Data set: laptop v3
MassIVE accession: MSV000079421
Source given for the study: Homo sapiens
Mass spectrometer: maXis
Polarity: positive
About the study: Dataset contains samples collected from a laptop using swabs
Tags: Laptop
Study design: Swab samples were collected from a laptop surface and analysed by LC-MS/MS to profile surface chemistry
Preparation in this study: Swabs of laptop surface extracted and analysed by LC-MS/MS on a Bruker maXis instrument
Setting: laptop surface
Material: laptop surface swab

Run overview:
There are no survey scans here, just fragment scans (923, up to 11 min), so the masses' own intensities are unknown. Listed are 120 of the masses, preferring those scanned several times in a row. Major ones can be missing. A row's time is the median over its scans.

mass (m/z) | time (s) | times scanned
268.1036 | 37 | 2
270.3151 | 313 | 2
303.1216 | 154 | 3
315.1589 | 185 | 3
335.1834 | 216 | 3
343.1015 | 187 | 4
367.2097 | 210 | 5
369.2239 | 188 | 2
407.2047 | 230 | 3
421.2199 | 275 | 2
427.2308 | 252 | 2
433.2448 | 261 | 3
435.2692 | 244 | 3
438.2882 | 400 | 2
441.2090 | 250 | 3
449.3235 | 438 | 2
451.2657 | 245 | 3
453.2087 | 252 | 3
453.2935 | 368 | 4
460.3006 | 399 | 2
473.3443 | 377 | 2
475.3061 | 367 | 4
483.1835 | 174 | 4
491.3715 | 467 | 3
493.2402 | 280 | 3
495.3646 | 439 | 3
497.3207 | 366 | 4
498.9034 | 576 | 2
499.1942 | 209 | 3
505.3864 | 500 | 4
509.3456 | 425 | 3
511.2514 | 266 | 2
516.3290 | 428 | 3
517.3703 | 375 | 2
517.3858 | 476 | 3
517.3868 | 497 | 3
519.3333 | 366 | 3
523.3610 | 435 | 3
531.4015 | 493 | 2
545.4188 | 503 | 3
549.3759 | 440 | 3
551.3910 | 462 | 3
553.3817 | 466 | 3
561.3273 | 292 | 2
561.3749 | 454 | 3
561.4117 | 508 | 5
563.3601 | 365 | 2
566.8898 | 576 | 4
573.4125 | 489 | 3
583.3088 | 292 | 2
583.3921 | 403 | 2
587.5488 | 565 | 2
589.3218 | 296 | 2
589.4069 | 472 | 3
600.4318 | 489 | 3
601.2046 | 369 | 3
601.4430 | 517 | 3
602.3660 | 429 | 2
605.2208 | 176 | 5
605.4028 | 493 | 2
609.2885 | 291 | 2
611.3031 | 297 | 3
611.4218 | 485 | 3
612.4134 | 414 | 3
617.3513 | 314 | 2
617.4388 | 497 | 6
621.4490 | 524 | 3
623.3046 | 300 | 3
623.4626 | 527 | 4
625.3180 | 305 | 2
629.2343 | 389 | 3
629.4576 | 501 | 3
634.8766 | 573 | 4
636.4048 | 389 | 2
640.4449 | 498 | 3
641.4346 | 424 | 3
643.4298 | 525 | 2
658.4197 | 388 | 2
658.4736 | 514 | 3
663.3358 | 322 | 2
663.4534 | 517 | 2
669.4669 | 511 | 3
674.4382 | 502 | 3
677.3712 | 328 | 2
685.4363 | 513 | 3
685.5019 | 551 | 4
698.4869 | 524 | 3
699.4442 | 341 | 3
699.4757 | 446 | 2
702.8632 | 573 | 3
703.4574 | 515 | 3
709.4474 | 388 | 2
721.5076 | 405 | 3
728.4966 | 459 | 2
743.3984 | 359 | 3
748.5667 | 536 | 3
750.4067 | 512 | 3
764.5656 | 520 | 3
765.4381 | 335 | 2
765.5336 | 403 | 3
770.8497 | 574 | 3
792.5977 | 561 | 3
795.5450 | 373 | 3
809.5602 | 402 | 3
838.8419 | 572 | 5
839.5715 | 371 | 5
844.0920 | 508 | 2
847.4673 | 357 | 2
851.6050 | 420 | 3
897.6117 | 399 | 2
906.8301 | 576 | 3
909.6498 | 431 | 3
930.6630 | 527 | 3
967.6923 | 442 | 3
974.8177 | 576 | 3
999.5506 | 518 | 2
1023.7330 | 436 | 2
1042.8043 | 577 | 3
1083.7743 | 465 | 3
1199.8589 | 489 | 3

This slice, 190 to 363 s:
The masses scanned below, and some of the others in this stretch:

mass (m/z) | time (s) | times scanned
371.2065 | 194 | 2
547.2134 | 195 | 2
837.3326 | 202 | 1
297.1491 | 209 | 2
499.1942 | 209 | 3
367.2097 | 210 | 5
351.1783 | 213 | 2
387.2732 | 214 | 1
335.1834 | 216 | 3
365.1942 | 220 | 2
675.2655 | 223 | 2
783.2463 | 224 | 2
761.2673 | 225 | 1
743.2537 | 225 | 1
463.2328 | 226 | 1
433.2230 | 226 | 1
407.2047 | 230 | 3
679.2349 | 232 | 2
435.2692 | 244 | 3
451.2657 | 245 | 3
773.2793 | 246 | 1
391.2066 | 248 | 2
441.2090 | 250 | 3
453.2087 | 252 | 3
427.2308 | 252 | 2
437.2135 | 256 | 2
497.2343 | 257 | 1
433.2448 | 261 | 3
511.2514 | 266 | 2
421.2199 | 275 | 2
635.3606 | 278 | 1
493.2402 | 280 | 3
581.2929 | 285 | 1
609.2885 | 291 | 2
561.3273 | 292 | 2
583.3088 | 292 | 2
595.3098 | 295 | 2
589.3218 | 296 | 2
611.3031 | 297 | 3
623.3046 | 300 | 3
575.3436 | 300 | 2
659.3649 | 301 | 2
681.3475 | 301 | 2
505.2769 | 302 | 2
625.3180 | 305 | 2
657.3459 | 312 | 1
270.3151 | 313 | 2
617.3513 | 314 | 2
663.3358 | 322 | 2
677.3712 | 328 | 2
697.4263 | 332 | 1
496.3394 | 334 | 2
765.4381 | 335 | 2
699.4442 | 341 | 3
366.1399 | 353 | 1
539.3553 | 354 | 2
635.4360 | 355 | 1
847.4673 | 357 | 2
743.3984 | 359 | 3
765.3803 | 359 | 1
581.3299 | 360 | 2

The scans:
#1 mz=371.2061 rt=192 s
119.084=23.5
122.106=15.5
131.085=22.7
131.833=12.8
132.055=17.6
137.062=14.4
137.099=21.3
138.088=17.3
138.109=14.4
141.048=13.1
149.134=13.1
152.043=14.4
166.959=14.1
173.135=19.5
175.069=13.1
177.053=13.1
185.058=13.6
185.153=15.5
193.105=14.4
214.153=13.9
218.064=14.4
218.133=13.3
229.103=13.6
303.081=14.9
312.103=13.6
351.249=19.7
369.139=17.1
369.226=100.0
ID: Tentative composition C19H31O7+. Much of the strong signal is not assigned to this ion.

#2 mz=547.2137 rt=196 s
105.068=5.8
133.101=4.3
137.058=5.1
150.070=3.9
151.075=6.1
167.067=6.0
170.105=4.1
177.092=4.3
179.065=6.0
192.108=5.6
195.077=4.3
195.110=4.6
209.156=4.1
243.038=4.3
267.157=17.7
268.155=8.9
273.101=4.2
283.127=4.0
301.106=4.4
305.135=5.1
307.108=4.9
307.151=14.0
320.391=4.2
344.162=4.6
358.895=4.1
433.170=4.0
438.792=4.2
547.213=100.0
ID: Ion C26H36NaO11+, likely [M+Na]+ of C26H36O11; structure open. Another ion of the same compound would help confirm this.
Assigned peaks:
- 133.101 C10H13+
- 137.058 C6H10NaO2+
- 151.075 C9H11O2+
- 167.067 C7H12NaO3+
- 195.077 C12H12NaO+
- 267.157 C13H24NaO4+
- 305.135 C15H22NaO5+
- 307.151 C15H24NaO5+
- 344.162 C20H24O5+•
- 547.213 C26H36NaO11+ precursor

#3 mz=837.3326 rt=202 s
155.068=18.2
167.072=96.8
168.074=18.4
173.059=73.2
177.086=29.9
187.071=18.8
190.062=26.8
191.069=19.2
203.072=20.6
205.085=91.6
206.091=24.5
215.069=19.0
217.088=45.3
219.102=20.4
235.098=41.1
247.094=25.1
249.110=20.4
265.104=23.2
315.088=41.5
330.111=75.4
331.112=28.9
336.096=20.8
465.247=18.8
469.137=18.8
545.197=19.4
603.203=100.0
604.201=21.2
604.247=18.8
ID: Composition C44H53O16+; not identified further.
Assigned peaks:
- 173.059 C11H9O2+
- 190.062 C11H10O3+•
- 205.085 C12H13O3+
- 215.069 C13H11O3+
- 219.102 C13H15O3+
- 235.098 C13H15O4+
- 249.110 C14H17O4+
- 315.088 C17H15O6+
- 330.111 C18H18O6+•
- 465.247 C25H37O8+
- 603.203 C30H35O13+
- 604.201 C26H36O16+•
- 604.247 C31H40O12+•

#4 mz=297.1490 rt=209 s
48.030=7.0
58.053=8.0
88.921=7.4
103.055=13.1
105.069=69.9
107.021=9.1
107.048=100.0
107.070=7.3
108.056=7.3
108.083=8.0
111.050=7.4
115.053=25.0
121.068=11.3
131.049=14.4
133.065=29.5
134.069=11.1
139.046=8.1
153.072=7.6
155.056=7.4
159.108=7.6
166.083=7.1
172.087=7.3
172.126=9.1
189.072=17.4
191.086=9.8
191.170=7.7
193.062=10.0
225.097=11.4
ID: Composition C19H21O3+; not identified further.
Assigned peaks:
- 103.055 C8H7+
- 107.048 C7H7O+
- 107.070 C4H11O3+
- 131.049 C9H7O+
- 133.065 C9H9O+
- 191.086 C15H11+

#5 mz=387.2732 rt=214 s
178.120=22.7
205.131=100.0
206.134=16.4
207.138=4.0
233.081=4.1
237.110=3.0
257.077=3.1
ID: Tentative composition C20H36N4NaO2+. A better scan would help confirm this.
Assigned peaks:
- 178.120 C9H17NNaO+
- 205.131 C10H18N2NaO+

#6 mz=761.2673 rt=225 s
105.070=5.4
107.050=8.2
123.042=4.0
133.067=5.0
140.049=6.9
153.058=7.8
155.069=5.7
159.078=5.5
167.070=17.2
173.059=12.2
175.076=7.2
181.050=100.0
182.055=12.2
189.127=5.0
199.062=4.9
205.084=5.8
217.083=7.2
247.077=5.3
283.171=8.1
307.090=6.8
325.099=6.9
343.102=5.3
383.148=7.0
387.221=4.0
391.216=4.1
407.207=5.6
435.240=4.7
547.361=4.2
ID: Ion C37H45O17+, likely [M+H]+ of C37H44O17; structure open. A better scan would help confirm this.
Assigned peaks:
- 105.070 C8H9+
- 107.050 C7H7O+
- 167.070 C9H11O3+
- 173.059 C11H9O2+
- 175.076 C11H11O2+
- 181.050 C9H9O4+
- 189.127 C13H17O+
- 283.171 C19H23O2+
- 343.102 C15H19O9+
- 383.148 C22H23O6+
- 407.207 C22H31O7+
- 435.240 C24H35O7+
Candidates for C37H44O17 [M+H]+, with the chance of each:
- COc1cc(C(=O)OCC2OC(Oc3c(OC)cc(C4OCC5C(c6cc(OC)c(O)c(OC)c6)OCC45)cc3OC)C(O)C(O)C2O)cc(OC)c1O (in silico): 0.16
- not listed: 0.84

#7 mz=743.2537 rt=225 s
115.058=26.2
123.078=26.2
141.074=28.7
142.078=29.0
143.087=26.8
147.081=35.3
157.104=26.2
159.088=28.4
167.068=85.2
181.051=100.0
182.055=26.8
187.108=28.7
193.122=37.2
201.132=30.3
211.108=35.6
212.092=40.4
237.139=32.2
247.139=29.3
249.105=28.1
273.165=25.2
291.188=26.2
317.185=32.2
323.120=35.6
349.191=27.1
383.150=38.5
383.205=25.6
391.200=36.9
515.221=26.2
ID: Unassigned.

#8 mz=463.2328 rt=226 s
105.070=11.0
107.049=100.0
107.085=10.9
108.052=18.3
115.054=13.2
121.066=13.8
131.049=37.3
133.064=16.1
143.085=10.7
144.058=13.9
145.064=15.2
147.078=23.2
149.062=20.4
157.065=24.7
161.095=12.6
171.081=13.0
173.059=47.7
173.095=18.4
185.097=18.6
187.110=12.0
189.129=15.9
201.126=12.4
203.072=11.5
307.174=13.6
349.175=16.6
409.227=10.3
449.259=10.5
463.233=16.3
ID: Level 3: C25H34O8 | [M+H]+ | 2-[1,7-bis(4-hydroxyphenyl)heptan-3-yloxy]-6-(hydroxymethyl)oxane-3,4,5-triol or isomer | OCC1OC(OC(CCCCc2ccc(O)cc2)CCc2ccc(O)cc2)C(O)C(O)C1O.
Assigned peaks:
- 107.049 C7H7O+
- 131.049 C9H7O+
- 133.064 C9H9O+
- 145.064 C10H9O+
- 157.065 C11H9O+
- 161.095 C11H13O+
- 171.081 C12H11O+
- 173.059 C11H9O2+
- 173.095 C12H13O+
- 307.174 C14H27O7+
- 463.233 C25H35O8+ precursor

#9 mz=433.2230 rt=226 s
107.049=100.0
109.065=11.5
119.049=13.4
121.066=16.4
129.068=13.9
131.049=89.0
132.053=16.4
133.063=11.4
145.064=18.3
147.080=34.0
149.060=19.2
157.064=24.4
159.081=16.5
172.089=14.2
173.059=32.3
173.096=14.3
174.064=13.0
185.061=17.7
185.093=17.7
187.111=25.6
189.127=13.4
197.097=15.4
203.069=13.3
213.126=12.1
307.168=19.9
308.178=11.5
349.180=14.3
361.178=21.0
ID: Ion C24H33O7+, likely [M+H]+ of C24H32O7; structure open.
Assigned peaks:
- 107.049 C7H7O+
- 109.065 C7H9O+
- 119.049 C8H7O+
- 121.066 C8H9O+
- 131.049 C9H7O+
- 145.064 C10H9O+
- 147.080 C10H11O+
- 149.060 C9H9O2+
- 157.064 C11H9O+
- 159.081 C11H11O+
- 172.089 C12H12O+•
- 173.059 C11H9O2+
- 173.096 C12H13O+
- 187.111 C13H15O+
- 189.127 C13H17O+
- 197.097 C14H13O+
- 203.069 C12H11O3+
- 307.168 C21H23O2+
- 308.178 C21H24O2+•
- 349.180 C23H25O3+
- 361.178 C24H25O3+

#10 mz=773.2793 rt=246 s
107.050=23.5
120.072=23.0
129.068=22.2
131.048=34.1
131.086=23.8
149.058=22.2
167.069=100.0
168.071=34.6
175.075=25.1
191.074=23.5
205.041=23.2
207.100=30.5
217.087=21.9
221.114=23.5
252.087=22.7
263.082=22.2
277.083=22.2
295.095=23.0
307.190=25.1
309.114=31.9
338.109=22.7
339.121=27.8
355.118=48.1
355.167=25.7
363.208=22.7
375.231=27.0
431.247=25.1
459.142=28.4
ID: Low-mass fragments fit 131.086 C10H11+, 107.050 C7H7O+.

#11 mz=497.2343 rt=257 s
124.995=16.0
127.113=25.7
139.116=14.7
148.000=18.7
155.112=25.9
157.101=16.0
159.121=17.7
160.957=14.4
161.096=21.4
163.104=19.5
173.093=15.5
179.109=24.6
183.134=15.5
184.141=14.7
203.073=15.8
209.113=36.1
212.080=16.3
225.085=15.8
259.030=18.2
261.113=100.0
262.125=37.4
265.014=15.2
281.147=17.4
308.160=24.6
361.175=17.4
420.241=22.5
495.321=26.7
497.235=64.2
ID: Low-mass fragments fit 157.101 C12H13+.

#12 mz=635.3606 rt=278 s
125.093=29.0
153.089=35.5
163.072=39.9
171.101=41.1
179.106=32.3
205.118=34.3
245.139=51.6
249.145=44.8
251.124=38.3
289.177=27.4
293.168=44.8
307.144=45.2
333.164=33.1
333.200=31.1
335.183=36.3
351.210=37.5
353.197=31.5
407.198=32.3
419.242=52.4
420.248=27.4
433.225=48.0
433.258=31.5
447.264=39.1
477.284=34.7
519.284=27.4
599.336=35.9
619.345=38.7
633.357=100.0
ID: Not annotated.

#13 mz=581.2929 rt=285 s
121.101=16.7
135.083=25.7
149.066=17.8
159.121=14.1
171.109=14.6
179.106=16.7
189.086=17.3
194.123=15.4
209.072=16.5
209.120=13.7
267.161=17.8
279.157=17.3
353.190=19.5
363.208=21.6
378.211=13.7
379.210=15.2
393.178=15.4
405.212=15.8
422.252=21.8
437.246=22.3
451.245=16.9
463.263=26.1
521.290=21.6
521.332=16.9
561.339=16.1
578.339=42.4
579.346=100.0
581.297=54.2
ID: Mass differences fit C8H13NO5 to 378.211. Low-mass fragments fit 121.101 C9H13+.

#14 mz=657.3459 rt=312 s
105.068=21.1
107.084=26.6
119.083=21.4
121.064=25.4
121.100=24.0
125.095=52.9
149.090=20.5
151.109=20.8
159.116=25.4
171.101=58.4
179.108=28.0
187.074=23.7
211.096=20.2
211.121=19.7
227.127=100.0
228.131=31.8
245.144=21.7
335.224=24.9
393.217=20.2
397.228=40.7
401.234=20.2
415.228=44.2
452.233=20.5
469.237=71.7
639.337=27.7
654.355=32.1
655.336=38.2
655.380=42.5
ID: Formula C33H43F3N8O3 ([M+H]+), rings plus double bonds: 15. No structure assigned.
Assigned peaks:
- 151.109 C5H15N2O3+
- 159.116 C12H15+
- 171.101 C9H15O3+
- 179.108 C8H16FO3+
- 639.337 C33H42F3N8O2+ (loss of H2O)

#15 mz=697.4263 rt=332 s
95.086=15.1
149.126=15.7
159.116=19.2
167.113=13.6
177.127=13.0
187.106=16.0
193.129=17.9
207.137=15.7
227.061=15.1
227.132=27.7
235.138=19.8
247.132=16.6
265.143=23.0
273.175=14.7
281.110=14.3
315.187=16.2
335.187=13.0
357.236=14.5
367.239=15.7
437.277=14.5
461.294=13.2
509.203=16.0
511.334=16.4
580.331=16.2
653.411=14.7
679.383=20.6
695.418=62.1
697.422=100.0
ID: Low-mass fragments fit 159.116 C12H15+, 95.086 C7H11+.

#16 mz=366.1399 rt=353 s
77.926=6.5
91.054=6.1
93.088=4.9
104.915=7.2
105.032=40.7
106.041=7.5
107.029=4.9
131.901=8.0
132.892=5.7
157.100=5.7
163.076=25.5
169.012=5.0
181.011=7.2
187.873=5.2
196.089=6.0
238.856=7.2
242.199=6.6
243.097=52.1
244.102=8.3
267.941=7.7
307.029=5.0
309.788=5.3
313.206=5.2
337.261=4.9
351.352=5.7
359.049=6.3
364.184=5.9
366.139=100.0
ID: Low-mass fragments fit 91.054 C7H7+. Ranked ion formulas (unconfirmed): C18H25ClN3OS+ 0.10.

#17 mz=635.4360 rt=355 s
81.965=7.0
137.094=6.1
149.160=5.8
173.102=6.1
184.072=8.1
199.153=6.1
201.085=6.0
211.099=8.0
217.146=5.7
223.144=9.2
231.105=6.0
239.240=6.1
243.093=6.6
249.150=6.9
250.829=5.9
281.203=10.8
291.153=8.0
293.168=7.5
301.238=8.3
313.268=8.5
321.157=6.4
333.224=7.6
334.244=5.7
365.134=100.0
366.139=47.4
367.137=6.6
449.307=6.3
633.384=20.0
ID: Not annotated.

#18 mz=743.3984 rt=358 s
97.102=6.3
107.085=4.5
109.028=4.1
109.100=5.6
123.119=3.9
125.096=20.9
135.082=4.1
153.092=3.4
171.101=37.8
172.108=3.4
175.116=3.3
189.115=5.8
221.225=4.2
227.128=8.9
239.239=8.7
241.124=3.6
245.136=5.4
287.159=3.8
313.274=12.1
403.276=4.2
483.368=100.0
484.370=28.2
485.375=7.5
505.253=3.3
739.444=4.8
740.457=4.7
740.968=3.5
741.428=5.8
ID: Tentatively the lipid PI 25:1;O2 (C34H63O15P, [M+H]+).
Assigned peaks:
- 97.102 C7H13+
- 107.085 C8H11+
- 109.028 C6H5O2+
- 125.096 C8H13O+
- 171.101 C9H15O3+
- 227.128 C12H19O4+
- 313.274 C19H37O3+
- 483.368 C28H51O6+

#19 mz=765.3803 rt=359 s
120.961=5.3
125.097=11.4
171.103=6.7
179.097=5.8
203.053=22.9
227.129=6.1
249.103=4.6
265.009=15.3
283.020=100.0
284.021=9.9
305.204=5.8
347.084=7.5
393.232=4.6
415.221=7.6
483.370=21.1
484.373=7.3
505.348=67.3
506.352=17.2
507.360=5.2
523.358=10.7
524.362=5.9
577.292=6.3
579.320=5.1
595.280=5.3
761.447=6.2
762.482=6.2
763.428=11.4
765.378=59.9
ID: Elutes with scan 18, and the two masses fit one molecule, C34H63O15P, as [M+H]+ there and [M+Na]+ here. Probably PI 25:1;O2, C34H63O15P, as [M+Na]+.
Assigned peaks:
- 203.053 C6H12NaO6+
- 265.009 C6H11NaO8P+
- 505.348 C28H50NaO6+
- 577.292 C31H46O8P+
- 765.378 C34H63NaO15P+ precursor

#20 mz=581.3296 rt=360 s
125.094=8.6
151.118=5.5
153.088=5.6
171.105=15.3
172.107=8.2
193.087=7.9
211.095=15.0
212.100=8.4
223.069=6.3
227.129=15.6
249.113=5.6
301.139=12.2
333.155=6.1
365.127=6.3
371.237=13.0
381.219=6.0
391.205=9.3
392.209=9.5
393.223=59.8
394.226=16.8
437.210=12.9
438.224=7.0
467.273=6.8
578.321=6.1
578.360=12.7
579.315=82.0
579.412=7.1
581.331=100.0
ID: Tentative composition C29H50NaO10+. A better scan would help confirm this.

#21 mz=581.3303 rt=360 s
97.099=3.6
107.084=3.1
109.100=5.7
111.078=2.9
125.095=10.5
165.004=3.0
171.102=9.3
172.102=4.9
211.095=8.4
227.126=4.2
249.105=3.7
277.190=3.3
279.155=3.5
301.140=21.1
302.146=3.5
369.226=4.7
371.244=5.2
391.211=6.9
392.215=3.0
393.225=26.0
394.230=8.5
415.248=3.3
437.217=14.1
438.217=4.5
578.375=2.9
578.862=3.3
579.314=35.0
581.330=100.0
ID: Composition C29H50NaO10+; not identified further. Likely class: Glycerolipids.
Assigned peaks:
- 109.100 C8H13+
- 111.078 C5H12NaO+
- 125.095 C8H13O+
- 165.004 C4H5O7+
- 171.102 C9H15O3+
- 211.095 C11H15O4+
- 227.126 C10H20NaO4+
- 279.155 C14H24NaO4+
- 301.140 C16H22NaO4+
- 371.244 C20H35O6+
- 391.211 C20H32NaO6+
- 437.217 C21H34NaO8+
- 581.330 C29H50NaO10+ precursor

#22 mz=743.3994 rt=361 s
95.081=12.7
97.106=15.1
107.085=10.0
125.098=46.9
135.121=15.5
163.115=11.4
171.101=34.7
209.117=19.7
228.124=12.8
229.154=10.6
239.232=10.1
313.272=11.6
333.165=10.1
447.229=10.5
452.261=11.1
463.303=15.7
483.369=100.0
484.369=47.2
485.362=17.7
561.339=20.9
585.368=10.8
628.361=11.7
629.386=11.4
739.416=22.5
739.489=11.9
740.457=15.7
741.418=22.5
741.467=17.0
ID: Appears at about the same time as scan 19, and the two masses fit one molecule, C34H63O15P, as [M+Na]+ there and [M+H]+ here. Tentatively the lipid PI 25:1;O2 (C34H63O15P, [M+H]+).
Assigned peaks:
- 107.085 C8H11+
- 171.101 C9H15O3+
- 209.117 C12H17O3+
- 313.272 C19H37O3+
- 333.165 C26H21+
- 483.369 C28H51O6+
- 629.386 C33H57O11+

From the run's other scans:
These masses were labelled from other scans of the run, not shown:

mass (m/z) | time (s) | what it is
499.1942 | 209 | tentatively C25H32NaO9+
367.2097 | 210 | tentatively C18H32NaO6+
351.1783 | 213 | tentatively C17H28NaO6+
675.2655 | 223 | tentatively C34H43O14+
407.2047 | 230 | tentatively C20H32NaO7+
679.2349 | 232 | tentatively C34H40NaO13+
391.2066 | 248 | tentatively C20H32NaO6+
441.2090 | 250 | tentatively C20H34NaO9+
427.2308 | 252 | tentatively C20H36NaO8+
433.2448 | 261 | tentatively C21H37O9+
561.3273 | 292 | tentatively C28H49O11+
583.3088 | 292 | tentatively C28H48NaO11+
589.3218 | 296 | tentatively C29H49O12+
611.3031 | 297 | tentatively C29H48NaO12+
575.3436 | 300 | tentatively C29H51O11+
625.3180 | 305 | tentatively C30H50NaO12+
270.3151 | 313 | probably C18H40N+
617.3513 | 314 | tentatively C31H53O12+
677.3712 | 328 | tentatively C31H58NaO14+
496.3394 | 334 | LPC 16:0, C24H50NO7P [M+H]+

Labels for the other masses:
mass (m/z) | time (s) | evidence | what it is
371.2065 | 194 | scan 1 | tentatively C19H31O7+ (the spectrum may be mixed)
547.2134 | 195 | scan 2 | probably C26H36O11 [M+Na]+
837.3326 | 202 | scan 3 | C44H53O16+
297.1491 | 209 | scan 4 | C19H21O3+
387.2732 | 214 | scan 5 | tentatively C20H36N4NaO2+
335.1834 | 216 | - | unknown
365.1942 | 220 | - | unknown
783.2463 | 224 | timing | probably [M+Na]+ of the molecule that gives 761.2673 (C37H44O17)
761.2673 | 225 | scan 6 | probably C37H44O17 [M+H]+
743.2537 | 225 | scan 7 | unknown
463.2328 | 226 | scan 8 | tentatively 2-[1,7-bis(4-hydroxyphenyl)heptan-3-yloxy]-6-(hydroxymethyl)oxane-3,4,5-triol or an isomer, C25H34O8 [M+H]+
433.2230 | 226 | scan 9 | probably C24H32O7 [M+H]+
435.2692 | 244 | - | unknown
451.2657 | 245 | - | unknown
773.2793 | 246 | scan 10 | unknown
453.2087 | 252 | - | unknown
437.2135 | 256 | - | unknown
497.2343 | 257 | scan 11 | unknown
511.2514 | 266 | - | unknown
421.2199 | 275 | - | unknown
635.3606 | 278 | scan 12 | unknown
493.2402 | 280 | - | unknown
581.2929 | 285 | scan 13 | unknown
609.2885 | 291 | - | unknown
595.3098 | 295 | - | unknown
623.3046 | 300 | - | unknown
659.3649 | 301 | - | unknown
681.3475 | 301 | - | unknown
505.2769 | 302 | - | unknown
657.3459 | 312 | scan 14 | probably C33H43F3N8O3 [M+H]+
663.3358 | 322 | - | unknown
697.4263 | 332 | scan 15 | unknown
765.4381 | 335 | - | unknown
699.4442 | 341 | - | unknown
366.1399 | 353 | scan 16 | unknown
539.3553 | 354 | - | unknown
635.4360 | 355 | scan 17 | unknown
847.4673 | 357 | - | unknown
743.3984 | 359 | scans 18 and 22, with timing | probably [M+H]+ of the molecule that gives 765.3803 (likely PI 25:1;O2)
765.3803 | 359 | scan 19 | likely PI 25:1;O2, C34H63O15P [M+Na]+
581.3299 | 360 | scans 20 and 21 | tentatively C29H50NaO10+

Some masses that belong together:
- At 225 s, 2 masses probably come from one molecule, C37H44O17: 761.2673 [M+H]+ and 783.2463 [M+Na]+.
- At 359 s, 2 masses probably come from one molecule, likely PI 25:1;O2 (C34H63O15P): 765.3803 [M+Na]+ and 743.3984 [M+H]+.